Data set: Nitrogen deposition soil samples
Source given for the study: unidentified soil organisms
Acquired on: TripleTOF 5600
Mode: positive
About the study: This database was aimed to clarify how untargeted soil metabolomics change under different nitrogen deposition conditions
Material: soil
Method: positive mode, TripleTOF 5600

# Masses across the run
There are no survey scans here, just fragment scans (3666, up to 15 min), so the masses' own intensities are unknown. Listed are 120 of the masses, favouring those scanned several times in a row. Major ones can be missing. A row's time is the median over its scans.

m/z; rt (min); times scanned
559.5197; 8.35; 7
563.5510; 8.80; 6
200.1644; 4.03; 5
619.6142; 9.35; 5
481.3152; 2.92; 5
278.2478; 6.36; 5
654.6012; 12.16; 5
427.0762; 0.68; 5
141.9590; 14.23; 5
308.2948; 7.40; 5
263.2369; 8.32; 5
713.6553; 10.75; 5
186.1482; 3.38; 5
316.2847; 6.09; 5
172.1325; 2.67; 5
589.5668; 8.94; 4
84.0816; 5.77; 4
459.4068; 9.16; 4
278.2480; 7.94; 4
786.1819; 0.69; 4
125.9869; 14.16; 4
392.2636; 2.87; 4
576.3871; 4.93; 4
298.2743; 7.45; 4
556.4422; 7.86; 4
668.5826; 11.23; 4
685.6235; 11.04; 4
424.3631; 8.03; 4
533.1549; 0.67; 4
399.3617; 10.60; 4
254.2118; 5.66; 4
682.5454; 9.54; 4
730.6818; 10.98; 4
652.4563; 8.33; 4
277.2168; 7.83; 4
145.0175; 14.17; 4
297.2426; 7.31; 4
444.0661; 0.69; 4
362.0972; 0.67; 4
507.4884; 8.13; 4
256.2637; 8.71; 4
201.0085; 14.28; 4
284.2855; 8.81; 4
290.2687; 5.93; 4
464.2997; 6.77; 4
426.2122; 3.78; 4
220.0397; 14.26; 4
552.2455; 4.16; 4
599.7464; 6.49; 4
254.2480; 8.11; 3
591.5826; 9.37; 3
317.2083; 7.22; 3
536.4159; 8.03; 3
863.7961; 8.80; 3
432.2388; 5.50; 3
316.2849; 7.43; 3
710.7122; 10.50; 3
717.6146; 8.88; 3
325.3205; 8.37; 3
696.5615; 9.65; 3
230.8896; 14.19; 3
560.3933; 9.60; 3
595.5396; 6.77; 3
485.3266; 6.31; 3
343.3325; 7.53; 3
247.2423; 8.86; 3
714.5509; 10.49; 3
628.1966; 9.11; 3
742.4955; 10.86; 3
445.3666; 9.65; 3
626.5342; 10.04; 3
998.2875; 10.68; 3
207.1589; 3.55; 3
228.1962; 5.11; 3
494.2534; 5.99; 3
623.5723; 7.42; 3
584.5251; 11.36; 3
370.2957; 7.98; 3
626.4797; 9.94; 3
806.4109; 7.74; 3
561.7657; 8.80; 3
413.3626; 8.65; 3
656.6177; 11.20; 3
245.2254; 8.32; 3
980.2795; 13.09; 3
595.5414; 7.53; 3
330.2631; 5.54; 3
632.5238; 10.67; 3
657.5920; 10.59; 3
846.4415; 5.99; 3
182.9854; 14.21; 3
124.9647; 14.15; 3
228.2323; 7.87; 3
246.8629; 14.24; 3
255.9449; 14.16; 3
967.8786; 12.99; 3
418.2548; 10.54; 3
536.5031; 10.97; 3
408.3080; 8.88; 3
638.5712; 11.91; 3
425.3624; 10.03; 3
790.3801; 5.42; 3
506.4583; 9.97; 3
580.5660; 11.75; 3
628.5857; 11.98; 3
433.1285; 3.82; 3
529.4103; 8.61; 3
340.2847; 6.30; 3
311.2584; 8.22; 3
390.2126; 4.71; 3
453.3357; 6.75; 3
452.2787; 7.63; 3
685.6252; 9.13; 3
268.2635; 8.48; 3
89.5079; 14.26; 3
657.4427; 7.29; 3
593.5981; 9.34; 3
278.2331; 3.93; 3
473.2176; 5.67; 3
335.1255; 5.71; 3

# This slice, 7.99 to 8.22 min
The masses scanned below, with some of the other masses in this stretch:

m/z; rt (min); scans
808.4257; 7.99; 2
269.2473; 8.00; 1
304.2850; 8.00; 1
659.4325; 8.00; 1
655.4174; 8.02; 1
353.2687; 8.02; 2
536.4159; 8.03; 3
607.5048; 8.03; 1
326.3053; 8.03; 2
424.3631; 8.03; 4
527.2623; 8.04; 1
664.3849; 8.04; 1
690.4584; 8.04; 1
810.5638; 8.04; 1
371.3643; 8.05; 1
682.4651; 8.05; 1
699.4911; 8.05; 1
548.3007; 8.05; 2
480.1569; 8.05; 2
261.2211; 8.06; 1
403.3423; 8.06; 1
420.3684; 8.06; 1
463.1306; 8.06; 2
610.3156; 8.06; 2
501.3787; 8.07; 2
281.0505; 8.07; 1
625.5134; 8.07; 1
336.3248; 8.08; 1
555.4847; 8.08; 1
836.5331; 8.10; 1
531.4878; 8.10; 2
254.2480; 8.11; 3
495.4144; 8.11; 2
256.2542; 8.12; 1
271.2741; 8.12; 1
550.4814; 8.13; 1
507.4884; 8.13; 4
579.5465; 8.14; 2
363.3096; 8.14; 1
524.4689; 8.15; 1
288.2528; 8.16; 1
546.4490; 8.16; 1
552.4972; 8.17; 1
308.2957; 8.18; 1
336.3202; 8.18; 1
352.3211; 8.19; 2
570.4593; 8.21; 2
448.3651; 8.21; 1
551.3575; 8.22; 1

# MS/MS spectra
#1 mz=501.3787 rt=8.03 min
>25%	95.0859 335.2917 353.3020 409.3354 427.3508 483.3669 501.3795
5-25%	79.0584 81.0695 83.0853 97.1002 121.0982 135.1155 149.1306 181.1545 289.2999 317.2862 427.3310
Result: Precursor loses H2O to 483.3669. Fragments with one fitting formula: 97.1002 C7H13+, 95.0859 C7H11+, 83.0853 C6H11+, 81.0695 C6H9+. No confident formula. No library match.

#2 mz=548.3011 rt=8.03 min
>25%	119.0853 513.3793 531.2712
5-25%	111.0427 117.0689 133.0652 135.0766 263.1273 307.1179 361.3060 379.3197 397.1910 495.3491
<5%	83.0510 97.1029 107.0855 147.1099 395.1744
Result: Likely formula C33H38O6 ([M+NH4]+, ion C33H42NO6+). A better scan would help confirm this. Estimated probability 0.83.
Peak assignments:
117.0689 C9H9+
119.0853 C9H11+
133.0652 C9H9O+
263.1273 C15H19O4+
307.1179 C16H19O6+
397.1910 C23H27NO5+•
531.2712 C33H39O6+ (NH3 lost)

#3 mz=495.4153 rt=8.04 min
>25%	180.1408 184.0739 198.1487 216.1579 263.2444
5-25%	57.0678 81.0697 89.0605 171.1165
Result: Tentative composition C29H55N2O4+. Estimated probability 0.51.
Peak assignments:
81.0697 C6H9+
171.1165 C13H15+
198.1487 C11H20NO2+
216.1579 C11H22NO3+
Chance of each structure for C29H51NO4 [M+NH4]+:
CCCCCC=CCC=CCCCCCCCC(=O)OCC(C)COC(=O)C1(C)CCN(C)C1 0.14
CCCCCC=CCC=CCCCCCCCC(=O)OCC(C)COC(=O)C1CCN(C)CC1 0.03
other 0.83

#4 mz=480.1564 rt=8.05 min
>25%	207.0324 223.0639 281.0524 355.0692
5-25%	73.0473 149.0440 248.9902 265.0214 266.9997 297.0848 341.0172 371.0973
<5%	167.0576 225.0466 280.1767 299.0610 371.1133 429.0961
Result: No confident formula. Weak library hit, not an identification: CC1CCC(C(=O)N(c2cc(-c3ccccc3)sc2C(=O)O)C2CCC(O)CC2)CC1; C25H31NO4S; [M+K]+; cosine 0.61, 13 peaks.

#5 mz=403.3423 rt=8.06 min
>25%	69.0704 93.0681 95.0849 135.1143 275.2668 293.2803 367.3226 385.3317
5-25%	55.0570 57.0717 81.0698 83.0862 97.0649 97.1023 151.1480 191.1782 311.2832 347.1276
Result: Tentative composition C23H47O5+. Estimated probability 0.83.
Peak assignments:
69.0704 C5H9+
81.0698 C6H9+
83.0862 C6H11+
95.0849 C7H11+
97.0649 C6H9O+
97.1023 C7H13+
151.1480 C11H19+
191.1782 C14H23+
367.3226 C23H43O3+ (2 H2O lost)
385.3317 C23H45O4+ (H2O lost)
Chance of each structure for C23H46O5 [M+H]+:
[3-hydroxy-2,2-bis(hydroxymethyl)propyl] octadecanoate, CCCCCCCCCCCCCCCCCC(=O)OCC(CO)(CO)CO 0.10
other 0.90

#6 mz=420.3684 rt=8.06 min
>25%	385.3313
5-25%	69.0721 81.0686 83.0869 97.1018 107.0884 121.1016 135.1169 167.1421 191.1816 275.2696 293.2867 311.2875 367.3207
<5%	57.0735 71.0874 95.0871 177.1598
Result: Tentative composition C23H50NO5+. Another ion of the same compound would help confirm this. Estimated probability 0.79.
Peak assignments:
97.1018 C7H13+
121.1016 C9H13+
135.1169 C10H15+
167.1421 C11H19O+
367.3207 C23H43O3+ (2 H2O + NH3 lost)
385.3313 C23H45O4+ (H2O + NH3 lost)

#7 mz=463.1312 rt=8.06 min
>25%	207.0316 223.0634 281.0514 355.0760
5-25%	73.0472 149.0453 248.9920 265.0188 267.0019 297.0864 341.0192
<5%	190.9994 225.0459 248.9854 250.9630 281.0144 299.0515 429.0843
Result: Likely siloxane background ion. Estimated probability 0.95.

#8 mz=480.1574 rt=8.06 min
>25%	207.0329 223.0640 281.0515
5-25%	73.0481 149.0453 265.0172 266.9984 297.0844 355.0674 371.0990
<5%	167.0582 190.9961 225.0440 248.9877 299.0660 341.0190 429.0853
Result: No confident formula. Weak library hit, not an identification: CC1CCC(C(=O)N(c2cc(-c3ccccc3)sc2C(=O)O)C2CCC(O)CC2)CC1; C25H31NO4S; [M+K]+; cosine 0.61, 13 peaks.

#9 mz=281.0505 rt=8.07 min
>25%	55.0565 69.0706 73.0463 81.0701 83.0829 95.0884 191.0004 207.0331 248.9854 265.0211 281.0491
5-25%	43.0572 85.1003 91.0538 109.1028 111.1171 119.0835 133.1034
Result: Fragments with one fitting formula: 69.0706 C5H9+. No confident formula. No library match.

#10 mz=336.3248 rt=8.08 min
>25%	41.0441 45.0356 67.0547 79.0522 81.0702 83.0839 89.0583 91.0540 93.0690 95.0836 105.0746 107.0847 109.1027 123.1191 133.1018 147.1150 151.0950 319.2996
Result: Ion formula C22H42NO+; adduct and structure open. A better scan would help confirm this.

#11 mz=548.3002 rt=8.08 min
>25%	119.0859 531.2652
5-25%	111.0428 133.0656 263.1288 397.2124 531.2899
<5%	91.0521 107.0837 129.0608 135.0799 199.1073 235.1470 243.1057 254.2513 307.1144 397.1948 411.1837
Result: Likely formula C33H38O6 ([M+NH4]+, ion C33H42NO6+). A better scan would help confirm this. Estimated probability 0.83.
Peak assignments:
119.0859 C9H11+
133.0656 C9H9O+
235.1470 C18H19+
263.1288 C15H19O4+

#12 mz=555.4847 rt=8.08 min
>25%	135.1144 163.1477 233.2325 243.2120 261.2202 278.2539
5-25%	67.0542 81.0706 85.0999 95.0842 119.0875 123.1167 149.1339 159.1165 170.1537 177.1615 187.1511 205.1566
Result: Tentative composition C36H63N2O2+. Estimated probability 0.79.
Peak assignments:
67.0542 C5H7+
81.0706 C6H9+
123.1167 C9H15+
159.1165 C12H15+
163.1477 C12H19+
170.1537 C10H20NO+
243.2120 C18H27+
261.2202 C18H29O+

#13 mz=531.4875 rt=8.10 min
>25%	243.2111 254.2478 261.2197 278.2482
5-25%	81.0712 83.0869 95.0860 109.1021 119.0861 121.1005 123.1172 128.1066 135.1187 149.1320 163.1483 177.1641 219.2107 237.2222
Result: Formula candidates: C34H63N2O2+ 0.69. If right, neutral C34H62N2O2, [M+H]+. Assuming C34H63N2O2+: fragment formulas: 278.2482 C18H32NO+, 261.2197 C18H29O+, 254.2478 C16H32NO+, 243.2111 C18H27+, 237.2222 C16H29O+, 219.2107 C16H27+, 177.1641 C13H21+, 163.1483 C12H19+, 149.1320 C11H17+, 128.1066 C7H14NO+, 123.1172 C9H15+, 121.1005 C9H13+, 119.0861 C9H11+, 109.1021 C8H13+, 95.0860 C7H11+. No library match.

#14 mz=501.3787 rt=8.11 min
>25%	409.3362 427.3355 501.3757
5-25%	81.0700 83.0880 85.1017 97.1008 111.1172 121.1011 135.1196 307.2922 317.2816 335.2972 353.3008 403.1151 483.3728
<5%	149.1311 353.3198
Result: Tentative composition C28H53O7+. Another ion of the same compound would help confirm this.

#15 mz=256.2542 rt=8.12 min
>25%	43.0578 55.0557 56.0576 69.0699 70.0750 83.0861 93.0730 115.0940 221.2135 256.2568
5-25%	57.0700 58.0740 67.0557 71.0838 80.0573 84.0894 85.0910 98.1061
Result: No confident formula. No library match.

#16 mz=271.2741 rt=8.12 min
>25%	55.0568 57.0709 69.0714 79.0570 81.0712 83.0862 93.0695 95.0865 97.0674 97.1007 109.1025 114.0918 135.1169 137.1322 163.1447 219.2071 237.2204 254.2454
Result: Ion formula C16H35N2O+; adduct and structure open. Another ion of the same compound would help confirm this.

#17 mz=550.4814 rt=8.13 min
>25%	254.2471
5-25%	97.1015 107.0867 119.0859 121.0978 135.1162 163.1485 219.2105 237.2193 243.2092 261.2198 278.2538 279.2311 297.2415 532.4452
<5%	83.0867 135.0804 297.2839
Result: Tentative composition C34H64NO4+. Estimated probability 0.66.
Peak assignments:
83.0867 C6H11+
97.1015 C7H13+
107.0867 C8H11+
119.0859 C9H11+
135.0804 C9H11O+
135.1162 C10H15+
163.1485 C12H19+
219.2105 C16H27+
243.2092 C18H27+
254.2471 C16H32NO+
261.2198 C18H29O+
279.2311 C18H31O2+
297.2415 C18H33O3+

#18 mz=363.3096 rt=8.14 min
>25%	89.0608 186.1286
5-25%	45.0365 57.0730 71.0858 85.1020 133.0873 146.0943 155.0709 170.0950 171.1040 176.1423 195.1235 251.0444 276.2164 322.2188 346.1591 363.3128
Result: Fragments with one fitting formula: 155.0709 C8H11O3+, 89.0608 C4H9O2+, 85.1020 C6H13+, 71.0858 C5H11+. No confident formula. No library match.

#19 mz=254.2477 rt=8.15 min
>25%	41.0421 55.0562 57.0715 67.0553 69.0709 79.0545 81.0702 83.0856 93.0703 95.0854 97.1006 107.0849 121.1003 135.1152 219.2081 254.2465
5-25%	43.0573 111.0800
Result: Ion formula C16H32NO+; adduct and structure open. Estimated probability 1.00.
Peak assignments:
67.0553 C5H7+
69.0709 C5H9+
79.0545 C6H7+
81.0702 C6H9+
83.0856 C6H11+
93.0703 C7H9+
95.0854 C7H11+
97.1006 C7H13+
107.0849 C8H11+
111.0800 C7H11O+
121.1003 C9H13+
254.2465 precursor

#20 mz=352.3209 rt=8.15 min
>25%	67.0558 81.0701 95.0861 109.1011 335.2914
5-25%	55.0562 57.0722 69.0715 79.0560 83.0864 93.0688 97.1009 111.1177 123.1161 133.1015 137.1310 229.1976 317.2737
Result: Fragments with one fitting formula: 133.1015 C10H13+, 111.1177 C8H15+, 109.1011 C8H13+, 97.1009 C7H13+, 95.0861 C7H11+, 83.0864 C6H11+, 81.0701 C6H9+. No confident formula. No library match.

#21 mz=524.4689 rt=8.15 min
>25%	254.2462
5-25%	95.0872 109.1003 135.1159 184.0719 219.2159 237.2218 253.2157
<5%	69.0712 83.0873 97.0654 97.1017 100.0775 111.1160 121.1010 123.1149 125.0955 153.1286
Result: Tentative composition C32H62NO4+. Estimated probability 0.57.
Peak assignments:
97.0654 C6H9O+
97.1017 C7H13+
109.1003 C8H13+
111.1160 C8H15+
121.1010 C9H13+
125.0955 C8H13O+
135.1159 C10H15+
237.2218 C16H29O+
253.2157 C16H29O2+
254.2462 C16H32NO+

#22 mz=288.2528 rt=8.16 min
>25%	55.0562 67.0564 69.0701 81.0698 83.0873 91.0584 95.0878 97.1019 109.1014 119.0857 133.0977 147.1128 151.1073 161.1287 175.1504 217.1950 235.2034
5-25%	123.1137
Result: Fragments with one fitting formula: 97.1019 C7H13+, 81.0698 C6H9+, 69.0701 C5H9+. No confident formula. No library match.

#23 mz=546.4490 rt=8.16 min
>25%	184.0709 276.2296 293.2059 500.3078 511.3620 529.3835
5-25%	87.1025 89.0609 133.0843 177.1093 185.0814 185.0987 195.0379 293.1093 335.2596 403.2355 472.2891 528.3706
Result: Fragments with one fitting formula: 89.0609 C4H9O2+. No confident formula. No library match.

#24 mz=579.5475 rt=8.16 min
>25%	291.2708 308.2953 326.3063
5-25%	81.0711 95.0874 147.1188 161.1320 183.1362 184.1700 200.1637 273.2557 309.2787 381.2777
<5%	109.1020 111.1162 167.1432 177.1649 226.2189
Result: Fragments with one fitting formula: 161.1320 C12H17+, 81.0711 C6H9+. No confident formula. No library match.

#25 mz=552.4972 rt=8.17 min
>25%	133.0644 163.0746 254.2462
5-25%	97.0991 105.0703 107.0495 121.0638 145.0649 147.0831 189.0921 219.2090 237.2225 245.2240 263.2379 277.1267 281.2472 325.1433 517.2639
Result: Formula candidates: C34H66NO4+ 0.69. Assuming C34H66NO4+: assigned product ions: 281.2472 C18H33O2+, 263.2379 C18H31O+, 254.2462 C16H32NO+, 237.2225 C16H29O+, 189.0921 C12H13O2+, 163.0746 C10H11O2+, 145.0649 C10H9O+, 133.0644 C9H9O+, 121.0638 C8H9O+, 107.0495 C7H7O+, 105.0703 C8H9+. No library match.

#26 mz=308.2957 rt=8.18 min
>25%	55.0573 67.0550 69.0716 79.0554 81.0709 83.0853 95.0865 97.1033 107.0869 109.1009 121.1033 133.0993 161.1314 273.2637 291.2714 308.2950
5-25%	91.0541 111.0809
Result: Likely formula C20H37NO ([M+H]+, ion C20H38NO+). Estimated probability 0.84.
Peak assignments:
67.0550 C5H7+
79.0554 C6H7+
81.0709 C6H9+
83.0853 C6H11+
91.0541 C7H7+
95.0865 C7H11+
109.1009 C8H13+
111.0809 C7H11O+
161.1314 C12H17+
308.2950 precursor

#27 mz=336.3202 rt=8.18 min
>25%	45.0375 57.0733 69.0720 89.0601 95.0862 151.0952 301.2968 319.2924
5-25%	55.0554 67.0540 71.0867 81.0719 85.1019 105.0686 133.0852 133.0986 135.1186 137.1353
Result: Precursor loses NH3 to 319.2924. Fragments with one fitting formula: 95.0862 C7H11+, 89.0601 C4H9O2+, 85.1019 C6H13+, 71.0867 C5H11+, 67.0540 C5H7+, 55.0554 C4H7+. No confident formula. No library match.

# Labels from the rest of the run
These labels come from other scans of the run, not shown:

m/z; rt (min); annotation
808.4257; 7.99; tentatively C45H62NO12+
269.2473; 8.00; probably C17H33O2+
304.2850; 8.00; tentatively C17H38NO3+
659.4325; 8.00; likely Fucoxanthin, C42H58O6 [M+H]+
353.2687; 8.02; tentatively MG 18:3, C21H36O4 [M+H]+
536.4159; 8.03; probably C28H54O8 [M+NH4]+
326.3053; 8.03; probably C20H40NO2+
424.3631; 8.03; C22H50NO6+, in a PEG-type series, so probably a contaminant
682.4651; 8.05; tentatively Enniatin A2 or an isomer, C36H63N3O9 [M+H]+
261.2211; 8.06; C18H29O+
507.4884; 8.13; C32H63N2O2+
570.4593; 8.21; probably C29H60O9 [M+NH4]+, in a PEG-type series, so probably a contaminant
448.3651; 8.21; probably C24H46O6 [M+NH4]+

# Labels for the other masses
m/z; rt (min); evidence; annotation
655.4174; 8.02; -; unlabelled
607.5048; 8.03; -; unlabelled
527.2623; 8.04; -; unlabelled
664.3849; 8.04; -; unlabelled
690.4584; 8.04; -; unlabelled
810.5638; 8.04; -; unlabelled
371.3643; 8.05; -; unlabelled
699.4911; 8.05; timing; probably [M+NH4]+ of the molecule that gives 682.4651 (tentatively Enniatin A2 or an isomer)
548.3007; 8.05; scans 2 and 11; probably C33H38O6 [M+NH4]+
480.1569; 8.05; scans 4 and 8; unlabelled
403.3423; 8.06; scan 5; tentatively C23H47O5+
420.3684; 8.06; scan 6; tentatively C23H50NO5+
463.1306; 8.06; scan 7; probably a siloxane background ion
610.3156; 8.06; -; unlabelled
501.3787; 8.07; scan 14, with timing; probably [M+H-H2O]+ of the molecule that gives 536.4159 (C28H54O8)
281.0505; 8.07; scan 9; unlabelled
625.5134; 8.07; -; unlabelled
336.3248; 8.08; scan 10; probably C22H42NO+
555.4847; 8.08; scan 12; tentatively C36H63N2O2+
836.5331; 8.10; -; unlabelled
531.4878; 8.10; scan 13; unlabelled
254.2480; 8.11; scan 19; C16H32NO+
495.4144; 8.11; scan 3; tentatively C29H55N2O4+
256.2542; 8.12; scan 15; unlabelled
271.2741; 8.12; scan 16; probably C16H35N2O+
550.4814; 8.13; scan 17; tentatively C34H64NO4+
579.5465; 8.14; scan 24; unlabelled
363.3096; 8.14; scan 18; unlabelled
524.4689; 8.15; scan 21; tentatively C32H62NO4+
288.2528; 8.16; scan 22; unlabelled
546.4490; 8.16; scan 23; unlabelled
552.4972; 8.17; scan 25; unlabelled
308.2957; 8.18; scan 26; probably C20H37NO [M+H]+
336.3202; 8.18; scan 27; unlabelled
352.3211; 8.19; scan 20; unlabelled
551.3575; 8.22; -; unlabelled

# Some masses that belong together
- At 8.03 min, 2 masses probably come from one molecule, C28H54O8: 536.4159 [M+NH4]+ and 501.3787 [M+H-H2O]+.
- At 8.05 min, 2 masses probably come from one molecule, tentatively Enniatin A2 or an isomer (C36H63N3O9): 682.4651 [M+H]+ and 699.4911 [M+NH4]+.